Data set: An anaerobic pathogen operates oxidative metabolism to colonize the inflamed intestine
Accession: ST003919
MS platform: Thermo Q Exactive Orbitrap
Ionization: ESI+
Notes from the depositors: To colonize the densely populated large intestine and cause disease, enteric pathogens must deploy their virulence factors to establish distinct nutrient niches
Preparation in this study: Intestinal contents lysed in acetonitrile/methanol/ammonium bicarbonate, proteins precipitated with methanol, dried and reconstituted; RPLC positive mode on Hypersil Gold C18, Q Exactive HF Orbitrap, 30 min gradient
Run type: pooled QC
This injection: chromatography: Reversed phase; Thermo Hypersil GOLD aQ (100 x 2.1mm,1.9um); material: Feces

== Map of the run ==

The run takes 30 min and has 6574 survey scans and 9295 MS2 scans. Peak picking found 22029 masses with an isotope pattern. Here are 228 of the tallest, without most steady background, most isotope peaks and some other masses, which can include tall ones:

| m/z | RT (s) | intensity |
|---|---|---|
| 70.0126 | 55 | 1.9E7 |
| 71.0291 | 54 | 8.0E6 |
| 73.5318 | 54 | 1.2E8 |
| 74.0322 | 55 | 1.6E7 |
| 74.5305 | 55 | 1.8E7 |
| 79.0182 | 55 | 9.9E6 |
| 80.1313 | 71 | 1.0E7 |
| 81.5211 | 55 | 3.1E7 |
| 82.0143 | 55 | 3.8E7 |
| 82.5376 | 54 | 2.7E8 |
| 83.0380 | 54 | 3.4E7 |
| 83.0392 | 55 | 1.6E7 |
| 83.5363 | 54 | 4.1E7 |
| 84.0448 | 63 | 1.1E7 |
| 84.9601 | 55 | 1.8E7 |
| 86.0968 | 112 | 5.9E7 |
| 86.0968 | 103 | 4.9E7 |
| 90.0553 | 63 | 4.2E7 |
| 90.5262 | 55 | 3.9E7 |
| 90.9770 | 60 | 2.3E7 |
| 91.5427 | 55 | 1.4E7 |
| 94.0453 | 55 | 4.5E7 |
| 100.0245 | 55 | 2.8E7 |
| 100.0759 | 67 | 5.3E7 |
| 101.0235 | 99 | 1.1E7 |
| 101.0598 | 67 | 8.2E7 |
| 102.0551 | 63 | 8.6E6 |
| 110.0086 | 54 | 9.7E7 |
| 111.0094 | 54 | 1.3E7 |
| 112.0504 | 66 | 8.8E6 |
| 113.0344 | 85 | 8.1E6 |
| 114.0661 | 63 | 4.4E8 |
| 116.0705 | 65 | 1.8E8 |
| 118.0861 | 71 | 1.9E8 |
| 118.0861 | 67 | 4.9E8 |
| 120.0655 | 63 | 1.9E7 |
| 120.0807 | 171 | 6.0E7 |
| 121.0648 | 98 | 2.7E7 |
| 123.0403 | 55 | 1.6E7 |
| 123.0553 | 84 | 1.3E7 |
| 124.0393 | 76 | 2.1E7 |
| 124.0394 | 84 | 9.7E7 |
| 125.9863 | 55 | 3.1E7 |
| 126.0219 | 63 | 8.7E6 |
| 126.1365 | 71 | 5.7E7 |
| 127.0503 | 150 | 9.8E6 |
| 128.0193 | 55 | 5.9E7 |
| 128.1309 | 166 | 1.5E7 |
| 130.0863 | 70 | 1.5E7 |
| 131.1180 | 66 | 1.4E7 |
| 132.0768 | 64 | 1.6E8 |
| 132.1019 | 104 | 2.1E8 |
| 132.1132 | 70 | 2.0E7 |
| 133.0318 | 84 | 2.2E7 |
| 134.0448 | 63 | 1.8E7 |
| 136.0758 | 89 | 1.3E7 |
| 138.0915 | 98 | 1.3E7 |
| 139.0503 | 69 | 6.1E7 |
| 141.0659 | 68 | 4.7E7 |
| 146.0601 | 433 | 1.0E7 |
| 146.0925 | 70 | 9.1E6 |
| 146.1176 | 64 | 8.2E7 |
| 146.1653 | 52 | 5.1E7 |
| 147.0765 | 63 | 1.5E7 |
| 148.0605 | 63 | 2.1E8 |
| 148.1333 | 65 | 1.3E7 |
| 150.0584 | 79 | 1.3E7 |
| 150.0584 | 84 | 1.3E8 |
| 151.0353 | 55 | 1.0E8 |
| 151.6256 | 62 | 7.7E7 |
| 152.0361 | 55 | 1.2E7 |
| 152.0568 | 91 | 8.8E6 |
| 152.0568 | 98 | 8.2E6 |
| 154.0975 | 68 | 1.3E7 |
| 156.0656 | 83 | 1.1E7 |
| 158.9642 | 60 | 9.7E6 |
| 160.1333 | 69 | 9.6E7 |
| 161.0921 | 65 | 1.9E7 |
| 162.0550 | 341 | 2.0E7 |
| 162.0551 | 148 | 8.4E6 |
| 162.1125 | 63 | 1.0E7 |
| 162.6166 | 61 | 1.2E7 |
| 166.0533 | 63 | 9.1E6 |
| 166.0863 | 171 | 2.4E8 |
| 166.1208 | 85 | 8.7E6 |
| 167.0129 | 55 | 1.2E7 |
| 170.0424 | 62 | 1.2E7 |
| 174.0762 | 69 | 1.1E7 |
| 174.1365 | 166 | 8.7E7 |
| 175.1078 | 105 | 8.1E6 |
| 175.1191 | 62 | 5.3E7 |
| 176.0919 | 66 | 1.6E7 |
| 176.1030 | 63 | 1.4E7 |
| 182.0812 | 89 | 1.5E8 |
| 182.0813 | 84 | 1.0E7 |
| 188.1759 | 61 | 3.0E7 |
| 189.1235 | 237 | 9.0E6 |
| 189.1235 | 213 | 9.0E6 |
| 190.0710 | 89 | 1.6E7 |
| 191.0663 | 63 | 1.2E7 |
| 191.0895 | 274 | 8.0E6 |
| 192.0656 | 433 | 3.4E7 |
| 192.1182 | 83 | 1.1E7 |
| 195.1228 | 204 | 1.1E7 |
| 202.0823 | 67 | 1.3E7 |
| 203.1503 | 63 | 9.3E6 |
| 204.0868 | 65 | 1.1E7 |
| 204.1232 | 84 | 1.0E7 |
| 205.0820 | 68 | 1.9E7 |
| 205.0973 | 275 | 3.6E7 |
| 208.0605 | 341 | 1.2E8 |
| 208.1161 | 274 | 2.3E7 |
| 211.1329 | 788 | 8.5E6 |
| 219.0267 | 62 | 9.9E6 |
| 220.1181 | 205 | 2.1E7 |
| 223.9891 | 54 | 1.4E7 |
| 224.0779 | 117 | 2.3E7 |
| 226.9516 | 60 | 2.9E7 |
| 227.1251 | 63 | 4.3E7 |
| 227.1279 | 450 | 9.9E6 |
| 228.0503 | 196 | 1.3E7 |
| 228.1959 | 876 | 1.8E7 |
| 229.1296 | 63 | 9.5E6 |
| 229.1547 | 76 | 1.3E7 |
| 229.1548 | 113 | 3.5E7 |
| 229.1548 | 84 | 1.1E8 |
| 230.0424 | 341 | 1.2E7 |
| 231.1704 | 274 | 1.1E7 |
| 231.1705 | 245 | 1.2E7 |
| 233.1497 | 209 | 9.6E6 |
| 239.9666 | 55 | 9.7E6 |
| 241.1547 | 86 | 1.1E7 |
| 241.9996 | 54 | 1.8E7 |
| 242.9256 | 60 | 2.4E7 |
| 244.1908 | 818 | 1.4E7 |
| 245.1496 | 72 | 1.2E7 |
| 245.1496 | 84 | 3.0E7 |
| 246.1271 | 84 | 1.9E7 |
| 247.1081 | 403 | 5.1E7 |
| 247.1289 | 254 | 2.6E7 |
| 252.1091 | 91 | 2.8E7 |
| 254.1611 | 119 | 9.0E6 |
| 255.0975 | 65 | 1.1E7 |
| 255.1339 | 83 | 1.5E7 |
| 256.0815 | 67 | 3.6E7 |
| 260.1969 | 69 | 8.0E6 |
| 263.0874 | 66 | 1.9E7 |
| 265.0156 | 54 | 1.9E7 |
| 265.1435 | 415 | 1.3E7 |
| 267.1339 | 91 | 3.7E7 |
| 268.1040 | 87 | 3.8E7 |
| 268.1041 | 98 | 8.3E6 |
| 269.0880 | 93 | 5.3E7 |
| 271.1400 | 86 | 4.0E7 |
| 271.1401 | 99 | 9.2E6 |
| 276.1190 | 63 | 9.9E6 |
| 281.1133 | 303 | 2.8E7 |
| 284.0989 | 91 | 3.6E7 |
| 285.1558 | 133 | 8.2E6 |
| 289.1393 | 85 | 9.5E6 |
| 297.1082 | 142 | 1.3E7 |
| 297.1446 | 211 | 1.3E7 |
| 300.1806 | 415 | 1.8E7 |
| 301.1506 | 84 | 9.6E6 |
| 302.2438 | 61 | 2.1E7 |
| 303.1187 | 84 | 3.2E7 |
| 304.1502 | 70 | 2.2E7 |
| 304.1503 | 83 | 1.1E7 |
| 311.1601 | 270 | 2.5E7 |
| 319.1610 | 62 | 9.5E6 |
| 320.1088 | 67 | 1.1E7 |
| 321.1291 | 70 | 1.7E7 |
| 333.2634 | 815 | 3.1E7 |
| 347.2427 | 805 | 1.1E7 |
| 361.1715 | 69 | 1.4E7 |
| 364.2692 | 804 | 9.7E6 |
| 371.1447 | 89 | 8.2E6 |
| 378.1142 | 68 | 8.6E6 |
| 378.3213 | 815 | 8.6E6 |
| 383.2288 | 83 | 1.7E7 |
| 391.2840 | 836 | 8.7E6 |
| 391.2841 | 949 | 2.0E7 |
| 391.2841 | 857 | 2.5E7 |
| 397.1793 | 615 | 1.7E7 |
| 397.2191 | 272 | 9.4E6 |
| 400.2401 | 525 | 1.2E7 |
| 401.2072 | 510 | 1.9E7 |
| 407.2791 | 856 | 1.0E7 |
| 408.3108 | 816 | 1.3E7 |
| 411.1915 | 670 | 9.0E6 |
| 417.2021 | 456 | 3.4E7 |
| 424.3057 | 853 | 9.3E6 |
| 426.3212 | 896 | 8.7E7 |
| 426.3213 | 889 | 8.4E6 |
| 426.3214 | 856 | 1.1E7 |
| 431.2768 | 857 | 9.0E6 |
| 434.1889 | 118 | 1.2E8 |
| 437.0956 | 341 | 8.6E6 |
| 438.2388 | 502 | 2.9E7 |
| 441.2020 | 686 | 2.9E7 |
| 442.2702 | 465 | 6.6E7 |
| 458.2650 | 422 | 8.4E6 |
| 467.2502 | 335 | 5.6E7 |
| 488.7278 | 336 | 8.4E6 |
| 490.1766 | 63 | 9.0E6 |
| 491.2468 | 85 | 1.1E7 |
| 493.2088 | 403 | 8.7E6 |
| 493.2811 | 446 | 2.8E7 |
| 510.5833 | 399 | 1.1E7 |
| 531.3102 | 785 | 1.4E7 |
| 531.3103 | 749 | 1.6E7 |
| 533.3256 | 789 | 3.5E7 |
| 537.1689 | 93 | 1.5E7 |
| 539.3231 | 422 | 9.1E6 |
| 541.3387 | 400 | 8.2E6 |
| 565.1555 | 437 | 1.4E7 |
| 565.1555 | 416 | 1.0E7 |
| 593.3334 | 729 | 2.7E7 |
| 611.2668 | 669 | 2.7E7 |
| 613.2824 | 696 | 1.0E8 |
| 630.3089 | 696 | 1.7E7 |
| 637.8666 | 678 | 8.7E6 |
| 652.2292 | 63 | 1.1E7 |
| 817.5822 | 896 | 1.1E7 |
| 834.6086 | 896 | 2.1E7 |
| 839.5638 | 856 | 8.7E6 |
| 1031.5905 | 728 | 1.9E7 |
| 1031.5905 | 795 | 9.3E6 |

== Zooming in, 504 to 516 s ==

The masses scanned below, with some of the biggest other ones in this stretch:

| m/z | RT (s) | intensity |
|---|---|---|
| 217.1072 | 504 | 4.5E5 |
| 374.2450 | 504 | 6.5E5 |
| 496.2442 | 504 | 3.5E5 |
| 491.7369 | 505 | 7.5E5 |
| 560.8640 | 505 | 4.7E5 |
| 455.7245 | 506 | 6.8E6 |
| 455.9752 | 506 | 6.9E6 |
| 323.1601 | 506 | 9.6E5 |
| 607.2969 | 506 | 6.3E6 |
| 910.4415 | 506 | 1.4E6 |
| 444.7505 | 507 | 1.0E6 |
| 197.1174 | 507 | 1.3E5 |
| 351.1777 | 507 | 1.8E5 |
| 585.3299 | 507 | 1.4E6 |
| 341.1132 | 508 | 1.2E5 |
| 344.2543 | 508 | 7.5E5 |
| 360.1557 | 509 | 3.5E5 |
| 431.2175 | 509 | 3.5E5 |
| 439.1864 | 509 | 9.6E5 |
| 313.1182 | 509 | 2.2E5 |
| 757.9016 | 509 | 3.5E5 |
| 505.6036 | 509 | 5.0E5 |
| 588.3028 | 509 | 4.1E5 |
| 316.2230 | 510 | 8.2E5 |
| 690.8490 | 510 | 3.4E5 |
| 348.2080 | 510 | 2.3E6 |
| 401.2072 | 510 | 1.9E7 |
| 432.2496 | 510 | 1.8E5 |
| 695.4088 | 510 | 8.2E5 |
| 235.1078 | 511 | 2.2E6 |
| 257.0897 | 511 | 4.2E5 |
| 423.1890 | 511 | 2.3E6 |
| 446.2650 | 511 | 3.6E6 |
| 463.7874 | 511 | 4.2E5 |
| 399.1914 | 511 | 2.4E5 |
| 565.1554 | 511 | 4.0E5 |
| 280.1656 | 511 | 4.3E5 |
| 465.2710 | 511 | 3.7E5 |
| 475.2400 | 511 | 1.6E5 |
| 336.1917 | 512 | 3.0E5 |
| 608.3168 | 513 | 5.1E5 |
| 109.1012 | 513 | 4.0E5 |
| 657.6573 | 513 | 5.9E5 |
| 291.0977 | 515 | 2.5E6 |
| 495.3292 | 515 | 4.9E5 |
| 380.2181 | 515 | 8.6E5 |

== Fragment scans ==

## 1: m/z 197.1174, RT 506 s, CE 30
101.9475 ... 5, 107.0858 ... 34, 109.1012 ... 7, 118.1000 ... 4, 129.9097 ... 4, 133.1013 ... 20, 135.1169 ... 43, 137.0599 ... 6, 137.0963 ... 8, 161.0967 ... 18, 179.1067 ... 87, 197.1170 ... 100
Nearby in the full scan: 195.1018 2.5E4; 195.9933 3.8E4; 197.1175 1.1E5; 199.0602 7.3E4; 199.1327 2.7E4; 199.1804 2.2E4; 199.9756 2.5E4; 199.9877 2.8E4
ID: Putatively Loliolide (C11H16O3, [M+H]+): CC1(C)CC(O)CC2(C)OC(=O)C=C12. (Organoheterocyclic compounds > Benzofurans).
Peak assignments:
- 107.0858 C8H11+ loss of C3H6O3
- 109.1012 C8H13+ loss of C3H4O3
- 133.1013 C10H13+ loss of CH2O2 + H2O
- 135.1169 C10H15+ loss of CH2O3
- 137.0599 C8H9O2+ loss of C3H8O
- 137.0963 C9H13O+ loss of C2H4O2
- 161.0967 C11H13O+ loss of 2 H2O
- 179.1067 C11H15O2+ loss of H2O
- 197.1170 precursor

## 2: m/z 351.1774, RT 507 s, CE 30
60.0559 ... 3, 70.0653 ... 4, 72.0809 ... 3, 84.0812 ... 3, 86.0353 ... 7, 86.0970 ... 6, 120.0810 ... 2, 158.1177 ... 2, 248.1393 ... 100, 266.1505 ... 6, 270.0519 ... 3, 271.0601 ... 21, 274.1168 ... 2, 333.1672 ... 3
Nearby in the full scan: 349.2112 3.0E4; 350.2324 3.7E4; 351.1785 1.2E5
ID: Not annotated.

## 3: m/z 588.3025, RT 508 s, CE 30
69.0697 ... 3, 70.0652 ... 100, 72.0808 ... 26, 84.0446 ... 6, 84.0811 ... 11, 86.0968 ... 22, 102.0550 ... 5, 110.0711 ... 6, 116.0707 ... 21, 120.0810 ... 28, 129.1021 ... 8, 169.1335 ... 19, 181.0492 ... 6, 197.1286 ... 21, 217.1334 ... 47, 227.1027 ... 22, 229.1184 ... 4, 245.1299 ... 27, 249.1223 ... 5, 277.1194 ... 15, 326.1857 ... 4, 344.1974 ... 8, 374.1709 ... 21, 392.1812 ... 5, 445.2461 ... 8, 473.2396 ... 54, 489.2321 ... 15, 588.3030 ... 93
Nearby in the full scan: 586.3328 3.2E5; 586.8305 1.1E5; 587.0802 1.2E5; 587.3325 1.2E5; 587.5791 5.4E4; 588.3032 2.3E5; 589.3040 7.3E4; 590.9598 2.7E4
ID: Ion C29H42N5O8+, likely [M+H]+ of C29H41N5O8; structure open. (p = 0.99).
Peak assignments:
- 70.0652 C4H8N+
- 72.0808 C4H10N+
- 84.0446 C4H6NO+
- 84.0811 C5H10N+
- 86.0968 C5H12N+
- 102.0550 C4H8NO2+
- 110.0711 C5H8N3+
- 116.0707 C5H10NO2+
- 120.0810 C8H10N+
- 129.1021 C6H13N2O+
- 169.1335 C9H17N2O+
- 181.0492 C9H9O4+
- 197.1286 C10H17N2O2+
- 217.1334 C13H17N2O+
- 227.1027 C10H15N2O4+
- 277.1194 C14H17N2O4+
- 344.1974 C19H26N3O3+
- 374.1709 C19H24N3O5+
- 392.1812 C19H26N3O6+
- 473.2396 C24H33N4O6+
- 588.3030 precursor
Structure candidates for C29H41N5O8 [M+H]+, most likely first:
- CC(C)C(N)C(=O)N1CCCC1C(=O)NC(Cc1ccccc1)C(=O)NC(CCC(=O)O)C(=O)N1CCCC1C(=O)O (in silico) (0.21)
- something else (0.79)

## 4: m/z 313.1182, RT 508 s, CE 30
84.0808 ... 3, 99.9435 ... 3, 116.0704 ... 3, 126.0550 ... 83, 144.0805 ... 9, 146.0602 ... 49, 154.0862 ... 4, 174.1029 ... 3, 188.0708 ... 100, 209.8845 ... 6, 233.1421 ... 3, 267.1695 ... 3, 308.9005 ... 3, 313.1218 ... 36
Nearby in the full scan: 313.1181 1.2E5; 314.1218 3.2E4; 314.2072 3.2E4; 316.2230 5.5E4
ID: Ion C17H17N2O4+, likely [M+H]+ of C17H16N2O4; structure open. (p = 0.99).
Peak assignments:
- 126.0550 C6H8NO2+
- 144.0805 C10H10N+
- 146.0602 C9H8NO+
- 154.0862 C8H12NO2+
- 188.0708 C11H10NO2+
- 313.1218 precursor
Structure candidates for C17H16N2O4 [M+H]+, most likely first:
- Calipyridone C, Cc1cc(O)cc(=O)n1C(Cc1c[nH]c2ccccc12)C(=O)O (0.50)
- something else (0.50)

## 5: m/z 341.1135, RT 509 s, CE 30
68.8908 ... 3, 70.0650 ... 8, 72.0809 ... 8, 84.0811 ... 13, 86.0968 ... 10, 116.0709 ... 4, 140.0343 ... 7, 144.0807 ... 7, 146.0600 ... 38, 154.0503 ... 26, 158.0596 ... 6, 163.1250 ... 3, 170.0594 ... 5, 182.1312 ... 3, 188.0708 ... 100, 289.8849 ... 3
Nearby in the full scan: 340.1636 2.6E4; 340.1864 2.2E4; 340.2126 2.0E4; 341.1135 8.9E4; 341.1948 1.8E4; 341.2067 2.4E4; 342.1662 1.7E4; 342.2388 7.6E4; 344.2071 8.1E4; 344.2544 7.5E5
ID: Ion formula probably C18H17N2O5+. (p = 0.70).
Peak assignments:
- 70.0650 C4H8N+
- 72.0809 C4H10N+
- 84.0811 C5H10N+
- 116.0709 C5H10NO2+
- 140.0343 C6H6NO3+
- 144.0807 C10H10N+
- 146.0600 C9H8NO+
- 154.0503 C7H8NO3+
- 158.0596 C10H8NO+
- 170.0594 C11H8NO+
- 188.0708 C11H10NO2+

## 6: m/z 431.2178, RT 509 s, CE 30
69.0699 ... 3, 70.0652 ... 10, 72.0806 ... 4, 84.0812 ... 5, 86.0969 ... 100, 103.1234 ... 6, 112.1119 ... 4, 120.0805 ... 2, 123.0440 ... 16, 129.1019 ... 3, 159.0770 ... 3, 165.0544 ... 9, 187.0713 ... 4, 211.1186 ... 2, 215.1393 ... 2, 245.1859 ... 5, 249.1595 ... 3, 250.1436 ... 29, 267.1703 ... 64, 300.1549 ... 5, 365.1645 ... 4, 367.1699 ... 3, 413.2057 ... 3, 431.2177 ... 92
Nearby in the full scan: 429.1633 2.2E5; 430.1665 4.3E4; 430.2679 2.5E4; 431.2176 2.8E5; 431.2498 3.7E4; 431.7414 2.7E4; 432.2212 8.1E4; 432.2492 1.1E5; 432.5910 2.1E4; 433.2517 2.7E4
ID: Ion C23H31N2O6+, likely [M+H]+ of C23H30N2O6; structure open. (p = 0.96). Class: Phenols.
Peak assignments:
- 70.0652 C4H8N+
- 72.0806 C4H10N+
- 84.0812 C5H10N+
- 86.0969 C5H12N+
- 103.1234 C5H15N2+
- 112.1119 C7H14N+
- 123.0440 C7H7O2+
- 165.0544 C9H9O3+
- 187.0713 C7H11N2O4+
- 245.1859 C12H25N2O3+
- 250.1436 C14H20NO3+
- 267.1703 C14H23N2O3+
- 431.2177 precursor
Structure candidates for C23H30N2O6 [M+H]+, most likely first:
- O=C(CCc1ccc(O)c(O)c1)NCCCCCNC(=O)CCc1ccc(O)c(O)c1 (in silico) (0.20)
- something else (0.80)

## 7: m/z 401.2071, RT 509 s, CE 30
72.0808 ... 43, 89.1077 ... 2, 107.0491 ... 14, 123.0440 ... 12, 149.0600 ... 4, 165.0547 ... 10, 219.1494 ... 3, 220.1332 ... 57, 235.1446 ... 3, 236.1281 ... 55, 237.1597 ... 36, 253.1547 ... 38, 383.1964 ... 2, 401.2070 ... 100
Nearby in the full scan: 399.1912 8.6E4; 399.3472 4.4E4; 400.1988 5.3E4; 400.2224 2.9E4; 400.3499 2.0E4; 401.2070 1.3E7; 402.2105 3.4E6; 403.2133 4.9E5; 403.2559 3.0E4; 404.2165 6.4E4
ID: The ion is C22H29N2O5+. (p = 0.99). Class: Phenols.
Peak assignments:
- 72.0808 C4H10N+
- 107.0491 C7H7O+
- 123.0440 C7H7O2+
- 149.0600 C9H9O2+
- 165.0547 C9H9O3+
- 219.1494 C13H19N2O+
- 220.1332 C13H18NO2+
- 235.1446 C13H19N2O2+
- 236.1281 C13H18NO3+
- 237.1597 C13H21N2O2+
- 253.1547 C13H21N2O3+
- 401.2070 precursor

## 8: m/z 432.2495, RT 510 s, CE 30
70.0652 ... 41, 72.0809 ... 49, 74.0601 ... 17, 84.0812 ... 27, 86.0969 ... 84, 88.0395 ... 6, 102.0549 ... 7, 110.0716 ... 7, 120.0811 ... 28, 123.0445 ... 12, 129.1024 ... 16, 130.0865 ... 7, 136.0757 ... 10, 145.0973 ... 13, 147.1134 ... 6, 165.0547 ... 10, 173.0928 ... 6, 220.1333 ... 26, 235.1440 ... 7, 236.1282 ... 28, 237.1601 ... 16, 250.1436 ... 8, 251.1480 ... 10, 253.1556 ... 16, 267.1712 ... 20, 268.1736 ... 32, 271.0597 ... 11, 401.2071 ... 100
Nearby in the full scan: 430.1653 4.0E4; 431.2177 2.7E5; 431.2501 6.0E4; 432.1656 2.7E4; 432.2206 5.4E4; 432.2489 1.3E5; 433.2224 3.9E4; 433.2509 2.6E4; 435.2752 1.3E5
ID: Losses from the precursor: CH5N to 401.2071. Ranked ion formulas (unconfirmed): C23H34N3O5+ 0.73. The first would be C23H33N3O5 as [M+H]+. Assuming C23H34N3O5+: assigned product ions: 401.2071 C22H29N2O5+, 267.1712 C14H23N2O3+, 253.1556 C13H21N2O3+, 250.1436 C14H20NO3+, 237.1601 C13H21N2O2+, 236.1282 C13H18NO3+, 235.1440 C13H19N2O2+, 220.1333 C13H18NO2+, 173.0928 C7H13N2O3+, 165.0547 C9H9O3+, 147.1134 C6H15N2O2+, 145.0973 C6H13N2O2+, 136.0757 C8H10NO+, 130.0865 C6H12NO2+, 129.1024 C6H13N2O+, 123.0445 C7H7O2+, 120.0811 C8H10N+, 110.0716 C5H8N3+, 102.0549 C4H8NO2+, 88.0395 C3H6NO2+, 86.0969 C5H12N+, 84.0812 C5H10N+, 74.0601 C3H8NO+, 72.0809 C4H10N+, 70.0652 C4H8N+.

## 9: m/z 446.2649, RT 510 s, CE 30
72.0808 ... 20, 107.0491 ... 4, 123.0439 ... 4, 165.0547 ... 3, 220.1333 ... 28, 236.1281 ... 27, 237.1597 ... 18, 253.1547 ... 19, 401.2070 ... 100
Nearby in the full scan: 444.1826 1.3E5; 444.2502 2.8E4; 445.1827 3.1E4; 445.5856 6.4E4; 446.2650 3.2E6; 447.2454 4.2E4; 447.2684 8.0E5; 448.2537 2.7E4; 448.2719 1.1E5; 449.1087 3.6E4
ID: Ion formula probably C24H36N3O5+. (p = 0.83).
Peak assignments:
- 72.0808 C4H10N+
- 107.0491 C7H7O+
- 123.0439 C7H7O2+
- 220.1333 C13H18NO2+
- 236.1281 C13H18NO3+
- 237.1597 C13H21N2O2+
- 253.1547 C13H21N2O3+
- 401.2070 C22H29N2O5+ loss of C2H7N

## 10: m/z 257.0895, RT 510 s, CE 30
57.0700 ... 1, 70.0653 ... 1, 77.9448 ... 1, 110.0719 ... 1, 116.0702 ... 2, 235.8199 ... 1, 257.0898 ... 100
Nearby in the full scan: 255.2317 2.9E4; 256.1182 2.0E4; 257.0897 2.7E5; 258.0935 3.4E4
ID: Tentatively 4-(2-hydroxyethyl)-6,7-dimethyl-1H-quinoxaline-2,3-dione, Cc1cc2[nH]c(=O)c(=O)n(CCO)c2cc1C (C12H14N2O3, [M+Na]+). Another ion of the same compound would help confirm this. (p = 0.51).
Peak assignments:
- 57.0700 C4H9+
- 70.0653 C4H8N+
- 116.0702 C5H10NO2+
- 257.0898 precursor

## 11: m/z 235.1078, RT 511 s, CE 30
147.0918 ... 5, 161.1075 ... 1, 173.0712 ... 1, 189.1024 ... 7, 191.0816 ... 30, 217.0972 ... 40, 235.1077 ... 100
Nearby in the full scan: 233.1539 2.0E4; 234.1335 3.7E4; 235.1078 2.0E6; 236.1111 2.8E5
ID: Comes out with scan 10, and together they fit one molecule, C12H14N2O3, as [M+Na]+ there and [M+H]+ here. That would make the ion C12H15N2O3+.
Peak assignments:
- 147.0918 C9H11N2+ loss of C3H4O3
- 189.1024 C11H13N2O+ loss of CH2O2
- 191.0816 C10H11N2O2+ loss of C2H4O
- 217.0972 C12H13N2O2+ loss of H2O
- 235.1077 precursor

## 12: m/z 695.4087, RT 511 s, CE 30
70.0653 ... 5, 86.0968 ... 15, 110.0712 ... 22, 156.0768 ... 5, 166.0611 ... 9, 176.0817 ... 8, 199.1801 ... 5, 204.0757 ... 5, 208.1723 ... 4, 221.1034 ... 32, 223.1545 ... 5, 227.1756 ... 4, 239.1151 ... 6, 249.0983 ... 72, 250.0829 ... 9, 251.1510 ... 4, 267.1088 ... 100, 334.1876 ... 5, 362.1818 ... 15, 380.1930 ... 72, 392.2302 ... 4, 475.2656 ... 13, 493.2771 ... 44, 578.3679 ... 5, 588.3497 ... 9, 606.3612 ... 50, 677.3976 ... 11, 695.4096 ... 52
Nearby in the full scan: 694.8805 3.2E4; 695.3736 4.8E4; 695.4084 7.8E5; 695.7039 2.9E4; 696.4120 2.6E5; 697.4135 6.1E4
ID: Ion C32H55N8O9+, likely [M+H]+ of C32H54N8O9; structure open. (p = 0.99). Class: Polypeptides.
Peak assignments:
- 70.0653 C4H8N+
- 86.0968 C5H12N+
- 110.0712 C5H8N3+
- 156.0768 C6H10N3O2+
- 166.0611 C7H8N3O2+
- 176.0817 C9H10N3O+
- 199.1801 C11H23N2O+
- 221.1034 C10H13N4O2+
- 223.1545 C10H23O5+
- 227.1756 C12H23N2O2+
- 249.0983 C11H13N4O3+
- 267.1088 C11H15N4O4+
- 334.1876 C16H24N5O3+
- 392.2302 C19H30N5O4+
- 493.2771 C23H37N6O6+
- 588.3497 C29H46N7O6+
- 606.3612 C29H48N7O7+ loss of C3H7NO2
- 677.3976 C32H53N8O8+ loss of H2O
- 695.4096 precursor

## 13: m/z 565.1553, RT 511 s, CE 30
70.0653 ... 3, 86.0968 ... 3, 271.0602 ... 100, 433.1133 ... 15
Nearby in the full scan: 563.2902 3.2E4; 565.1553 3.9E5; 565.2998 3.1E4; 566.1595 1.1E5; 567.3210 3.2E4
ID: Ion C26H29O14+, likely [M+H]+ of C26H28O14; structure open. (p = 1.00).
Peak assignments:
- 271.0602 C15H11O5+
- 433.1133 C21H21O10+
Structure candidates for C26H28O14 [M+H]+, most likely first:
- Apiin, O=c1cc(-c2ccc(O)cc2)oc2cc(OC3OC(CO)C(O)C(O)C3OC3OCC(O)(CO)C3O)cc(O)c12 (0.12)
- Ambocin, O=c1c(-c2ccc(O)cc2)coc2cc(OC3OC(COC4OCC(O)(CO)C4O)C(O)C(O)C3O)cc(O)c12 (0.04)
- something else (0.84)

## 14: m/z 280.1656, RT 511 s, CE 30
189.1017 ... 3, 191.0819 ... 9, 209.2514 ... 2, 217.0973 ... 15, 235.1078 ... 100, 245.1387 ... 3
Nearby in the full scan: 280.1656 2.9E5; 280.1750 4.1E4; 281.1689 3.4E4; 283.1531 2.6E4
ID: Ion formula probably C14H22N3O3+. (p = 0.60).
Peak assignments:
- 191.0819 C10H11N2O2+ loss of C4H11NO
- 217.0973 C12H13N2O2+
- 235.1078 C12H15N2O3+ loss of C2H7N

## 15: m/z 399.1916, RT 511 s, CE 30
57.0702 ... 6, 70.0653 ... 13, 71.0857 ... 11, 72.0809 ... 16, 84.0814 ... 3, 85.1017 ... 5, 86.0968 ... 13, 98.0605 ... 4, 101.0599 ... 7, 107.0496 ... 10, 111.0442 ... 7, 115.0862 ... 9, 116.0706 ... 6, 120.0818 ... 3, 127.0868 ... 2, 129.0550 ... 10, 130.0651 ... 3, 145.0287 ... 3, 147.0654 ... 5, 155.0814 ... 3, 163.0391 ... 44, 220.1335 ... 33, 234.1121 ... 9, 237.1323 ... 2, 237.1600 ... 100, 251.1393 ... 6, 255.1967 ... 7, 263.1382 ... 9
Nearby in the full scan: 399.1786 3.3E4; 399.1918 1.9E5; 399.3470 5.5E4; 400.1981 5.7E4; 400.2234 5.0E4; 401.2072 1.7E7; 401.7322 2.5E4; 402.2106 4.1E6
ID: Ion C22H27N2O5+, likely [M+H]+ of C22H26N2O5; structure open. (p = 0.95). Class: Cinnamic acids and derivatives.
Peak assignments:
- 57.0702 C4H9+
- 70.0653 C4H8N+
- 71.0857 C5H11+
- 72.0809 C4H10N+
- 85.1017 C6H13+
- 86.0968 C5H12N+
- 98.0605 C5H8NO+
- 101.0599 C5H9O2+
- 107.0496 C7H7O+
- 111.0442 C6H7O2+
- 115.0862 C5H11N2O+
- 116.0706 C5H10NO2+
- 129.0550 C6H9O3+
- 147.0654 C6H11O4+
- 163.0391 C9H7O3+
- 220.1335 C13H18NO2+
- 234.1121 C13H16NO3+
- 237.1600 C13H21N2O2+
- 251.1393 C13H19N2O3+
Structure candidates for C22H26N2O5 [M+H]+, most likely first:
- O=C(C=Cc1ccc(O)c(O)c1)NCCCCNC(=O)CCc1ccc(O)cc1 (in silico) (0.22)
- something else (0.78)

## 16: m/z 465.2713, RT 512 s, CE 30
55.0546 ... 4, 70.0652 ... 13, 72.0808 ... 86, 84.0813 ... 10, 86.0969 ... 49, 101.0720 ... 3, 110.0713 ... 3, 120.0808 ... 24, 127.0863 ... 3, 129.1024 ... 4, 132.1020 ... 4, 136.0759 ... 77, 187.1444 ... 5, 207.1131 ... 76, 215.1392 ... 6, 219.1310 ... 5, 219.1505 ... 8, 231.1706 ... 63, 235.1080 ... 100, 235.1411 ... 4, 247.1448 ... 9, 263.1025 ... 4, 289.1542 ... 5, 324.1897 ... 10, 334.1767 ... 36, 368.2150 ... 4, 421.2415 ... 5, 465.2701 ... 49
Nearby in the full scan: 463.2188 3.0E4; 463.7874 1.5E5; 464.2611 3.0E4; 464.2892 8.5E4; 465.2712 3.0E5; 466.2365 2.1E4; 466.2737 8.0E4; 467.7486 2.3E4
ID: Ion C23H37N4O6+, likely [M+H]+ of C23H36N4O6; structure open. (p = 0.97).
Peak assignments:
- 70.0652 C4H8N+
- 72.0808 C4H10N+
- 84.0813 C5H10N+
- 86.0969 C5H12N+
- 120.0808 C8H10N+
- 129.1024 C6H13N2O+
- 132.1020 C6H14NO2+
- 136.0759 C8H10NO+
- 187.1444 C9H19N2O2+
- 207.1131 C11H15N2O2+
- 215.1392 C10H19N2O3+
- 231.1706 C11H23N2O3+
- 235.1080 C12H15N2O3+
- 235.1411 C8H19N4O4+
- 247.1448 C14H19N2O2+
- 263.1025 C13H15N2O4+
- 289.1542 C16H21N2O3+
- 334.1767 C17H24N3O4+
- 465.2701 precursor

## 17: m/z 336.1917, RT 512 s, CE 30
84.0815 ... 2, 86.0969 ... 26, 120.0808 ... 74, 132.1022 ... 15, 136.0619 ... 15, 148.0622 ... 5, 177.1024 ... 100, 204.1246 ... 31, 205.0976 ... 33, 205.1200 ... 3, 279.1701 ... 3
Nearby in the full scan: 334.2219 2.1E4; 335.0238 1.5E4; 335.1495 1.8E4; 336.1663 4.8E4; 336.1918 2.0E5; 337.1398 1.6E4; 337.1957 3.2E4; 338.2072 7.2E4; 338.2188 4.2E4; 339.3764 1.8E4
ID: Ion C17H26N3O4+, likely [M+H]+ of C17H25N3O4; structure open. (p = 0.97).
Peak assignments:
- 86.0969 C5H12N+
- 120.0808 C8H10N+
- 132.1022 C6H14NO2+
- 177.1024 C10H13N2O+
- 205.0976 C11H13N2O2+
Structure candidates for C17H25N3O4 [M+H]+, most likely first:
- Gly-Phe-Leu, CC(C)CC(NC(=O)C(Cc1ccccc1)NC(=O)CN)C(=O)O (0.20)
- Gly-Phe-Ile, CCC(C)C(NC(=O)C(Cc1ccccc1)NC(=O)CN)C(=O)O (0.06)
- Phe-Gly-Leu, CC(C)CC(NC(=O)CNC(=O)C(N)Cc1ccccc1)C(=O)O (0.03)
- something else (0.71)

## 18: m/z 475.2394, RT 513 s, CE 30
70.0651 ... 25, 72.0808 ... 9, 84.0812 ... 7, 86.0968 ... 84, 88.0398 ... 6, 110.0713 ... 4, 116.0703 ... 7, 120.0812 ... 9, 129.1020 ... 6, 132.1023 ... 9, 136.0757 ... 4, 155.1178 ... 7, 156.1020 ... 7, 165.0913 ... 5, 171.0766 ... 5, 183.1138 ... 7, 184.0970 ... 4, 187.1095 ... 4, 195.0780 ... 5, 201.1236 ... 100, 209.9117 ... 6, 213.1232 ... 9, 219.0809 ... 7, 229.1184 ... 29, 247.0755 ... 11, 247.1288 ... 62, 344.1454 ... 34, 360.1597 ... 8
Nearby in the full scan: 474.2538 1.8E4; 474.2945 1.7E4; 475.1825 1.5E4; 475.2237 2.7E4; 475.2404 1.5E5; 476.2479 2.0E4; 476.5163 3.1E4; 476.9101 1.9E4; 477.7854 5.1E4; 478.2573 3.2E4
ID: Ion C20H35N4O9+, likely [M+H]+ of C20H34N4O9; structure open. (p = 0.92). Class: Polypeptides. This scan alone may not settle the call.
Peak assignments:
- 70.0651 C4H8N+
- 72.0808 C4H10N+
- 84.0812 C5H10N+
- 86.0968 C5H12N+
- 88.0398 C3H6NO2+
- 110.0713 C5H8N3+
- 116.0703 C5H10NO2+
- 120.0812 C8H10N+
- 129.1020 C6H13N2O+
- 132.1023 C6H14NO2+
- 136.0757 C8H10NO+
- 155.1178 C8H15N2O+
- 156.1020 C8H14NO2+
- 165.0913 C10H13O2+
- 171.0766 C7H11N2O3+
- 183.1138 C9H15N2O2+
- 184.0970 C9H14NO3+
- 201.1236 C9H17N2O3+
- 213.1232 C10H17N2O3+
- 219.0809 C16H11O+
- 229.1184 C10H17N2O4+
- 247.0755 C17H11O2+
- 247.1288 C10H19N2O5+
- 344.1454 C14H22N3O7+

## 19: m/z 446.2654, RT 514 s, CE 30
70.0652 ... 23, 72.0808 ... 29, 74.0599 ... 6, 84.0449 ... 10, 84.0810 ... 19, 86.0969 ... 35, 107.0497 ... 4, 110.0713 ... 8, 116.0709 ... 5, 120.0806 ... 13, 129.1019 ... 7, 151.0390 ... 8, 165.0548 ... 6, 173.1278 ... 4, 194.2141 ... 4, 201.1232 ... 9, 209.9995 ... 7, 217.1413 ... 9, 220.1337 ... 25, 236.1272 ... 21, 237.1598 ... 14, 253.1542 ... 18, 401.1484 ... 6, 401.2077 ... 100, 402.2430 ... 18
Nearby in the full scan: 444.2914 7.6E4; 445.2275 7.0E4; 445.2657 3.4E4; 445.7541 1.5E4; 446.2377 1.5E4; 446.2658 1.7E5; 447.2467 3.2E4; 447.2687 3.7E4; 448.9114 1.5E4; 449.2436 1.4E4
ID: Ion formula probably C24H36N3O5+. This scan alone may not settle the call. (p = 0.82).
Peak assignments:
- 70.0652 C4H8N+
- 72.0808 C4H10N+
- 74.0599 C3H8NO+
- 84.0449 C4H6NO+
- 84.0810 C5H10N+
- 86.0969 C5H12N+
- 107.0497 C7H7O+
- 110.0713 C5H8N3+
- 116.0709 C5H10NO2+
- 120.0806 C8H10N+
- 129.1019 C6H13N2O+
- 151.0390 C8H7O3+
- 165.0548 C9H9O3+
- 201.1232 C9H17N2O3+
- 220.1337 C13H18NO2+
- 237.1598 C13H21N2O2+
- 253.1542 C13H21N2O3+
- 401.2077 C22H29N2O5+ loss of C2H7N

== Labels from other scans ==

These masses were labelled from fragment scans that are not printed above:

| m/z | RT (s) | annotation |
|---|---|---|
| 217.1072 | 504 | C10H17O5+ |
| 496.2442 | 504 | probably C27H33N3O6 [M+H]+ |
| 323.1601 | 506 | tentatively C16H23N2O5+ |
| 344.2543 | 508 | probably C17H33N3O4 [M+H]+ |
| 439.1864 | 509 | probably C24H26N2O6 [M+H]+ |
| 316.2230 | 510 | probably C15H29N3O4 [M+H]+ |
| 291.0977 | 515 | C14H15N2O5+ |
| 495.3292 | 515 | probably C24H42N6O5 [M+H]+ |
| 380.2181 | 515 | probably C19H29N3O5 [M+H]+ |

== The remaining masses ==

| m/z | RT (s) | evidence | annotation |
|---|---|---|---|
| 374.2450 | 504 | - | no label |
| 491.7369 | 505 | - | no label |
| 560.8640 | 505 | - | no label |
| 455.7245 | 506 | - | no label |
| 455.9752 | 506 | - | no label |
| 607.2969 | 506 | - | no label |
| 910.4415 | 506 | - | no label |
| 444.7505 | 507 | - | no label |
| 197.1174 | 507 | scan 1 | putatively Loliolide, C11H16O3 [M+H]+ |
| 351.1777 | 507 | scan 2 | no label |
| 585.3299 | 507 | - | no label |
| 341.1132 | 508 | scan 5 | tentatively C18H17N2O5+ |
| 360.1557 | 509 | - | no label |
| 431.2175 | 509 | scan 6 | probably C23H30N2O6 [M+H]+ |
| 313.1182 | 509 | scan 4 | probably C17H16N2O4 [M+H]+ |
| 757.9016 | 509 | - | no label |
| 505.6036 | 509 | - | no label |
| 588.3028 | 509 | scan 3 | probably C29H41N5O8 [M+H]+ |
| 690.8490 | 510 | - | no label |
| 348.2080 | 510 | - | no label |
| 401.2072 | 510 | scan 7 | C22H29N2O5+ |
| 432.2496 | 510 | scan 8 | no label |
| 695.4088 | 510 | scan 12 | probably C32H54N8O9 [M+H]+ |
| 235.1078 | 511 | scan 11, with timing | probably [M+H]+ of the molecule that gives 257.0897 (C12H14N2O3) |
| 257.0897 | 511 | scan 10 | tentatively 4-(2-hydroxyethyl)-6,7-dimethyl-1H-quinoxaline-2,3-dione, C12H14N2O3 [M+Na]+ |
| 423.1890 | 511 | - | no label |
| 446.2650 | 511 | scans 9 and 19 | tentatively C24H36N3O5+ |
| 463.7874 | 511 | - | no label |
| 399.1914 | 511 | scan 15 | probably C22H26N2O5 [M+H]+ |
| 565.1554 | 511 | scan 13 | probably C26H28O14 [M+H]+ |
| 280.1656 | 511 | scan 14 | tentatively C14H22N3O3+ |
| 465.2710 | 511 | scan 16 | probably C23H36N4O6 [M+H]+ |
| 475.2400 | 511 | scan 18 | probably C20H34N4O9 [M+H]+ |
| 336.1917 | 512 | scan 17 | probably C17H25N3O4 [M+H]+ |
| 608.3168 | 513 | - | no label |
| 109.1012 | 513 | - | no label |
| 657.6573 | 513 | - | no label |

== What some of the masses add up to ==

- At 511 s, 2 masses probably come from one molecule, tentatively 4-(2-hydroxyethyl)-6,7-dimethyl-1H-quinoxaline-2,3-dione (C12H14N2O3): 257.0897 [M+Na]+ and 235.1078 [M+H]+.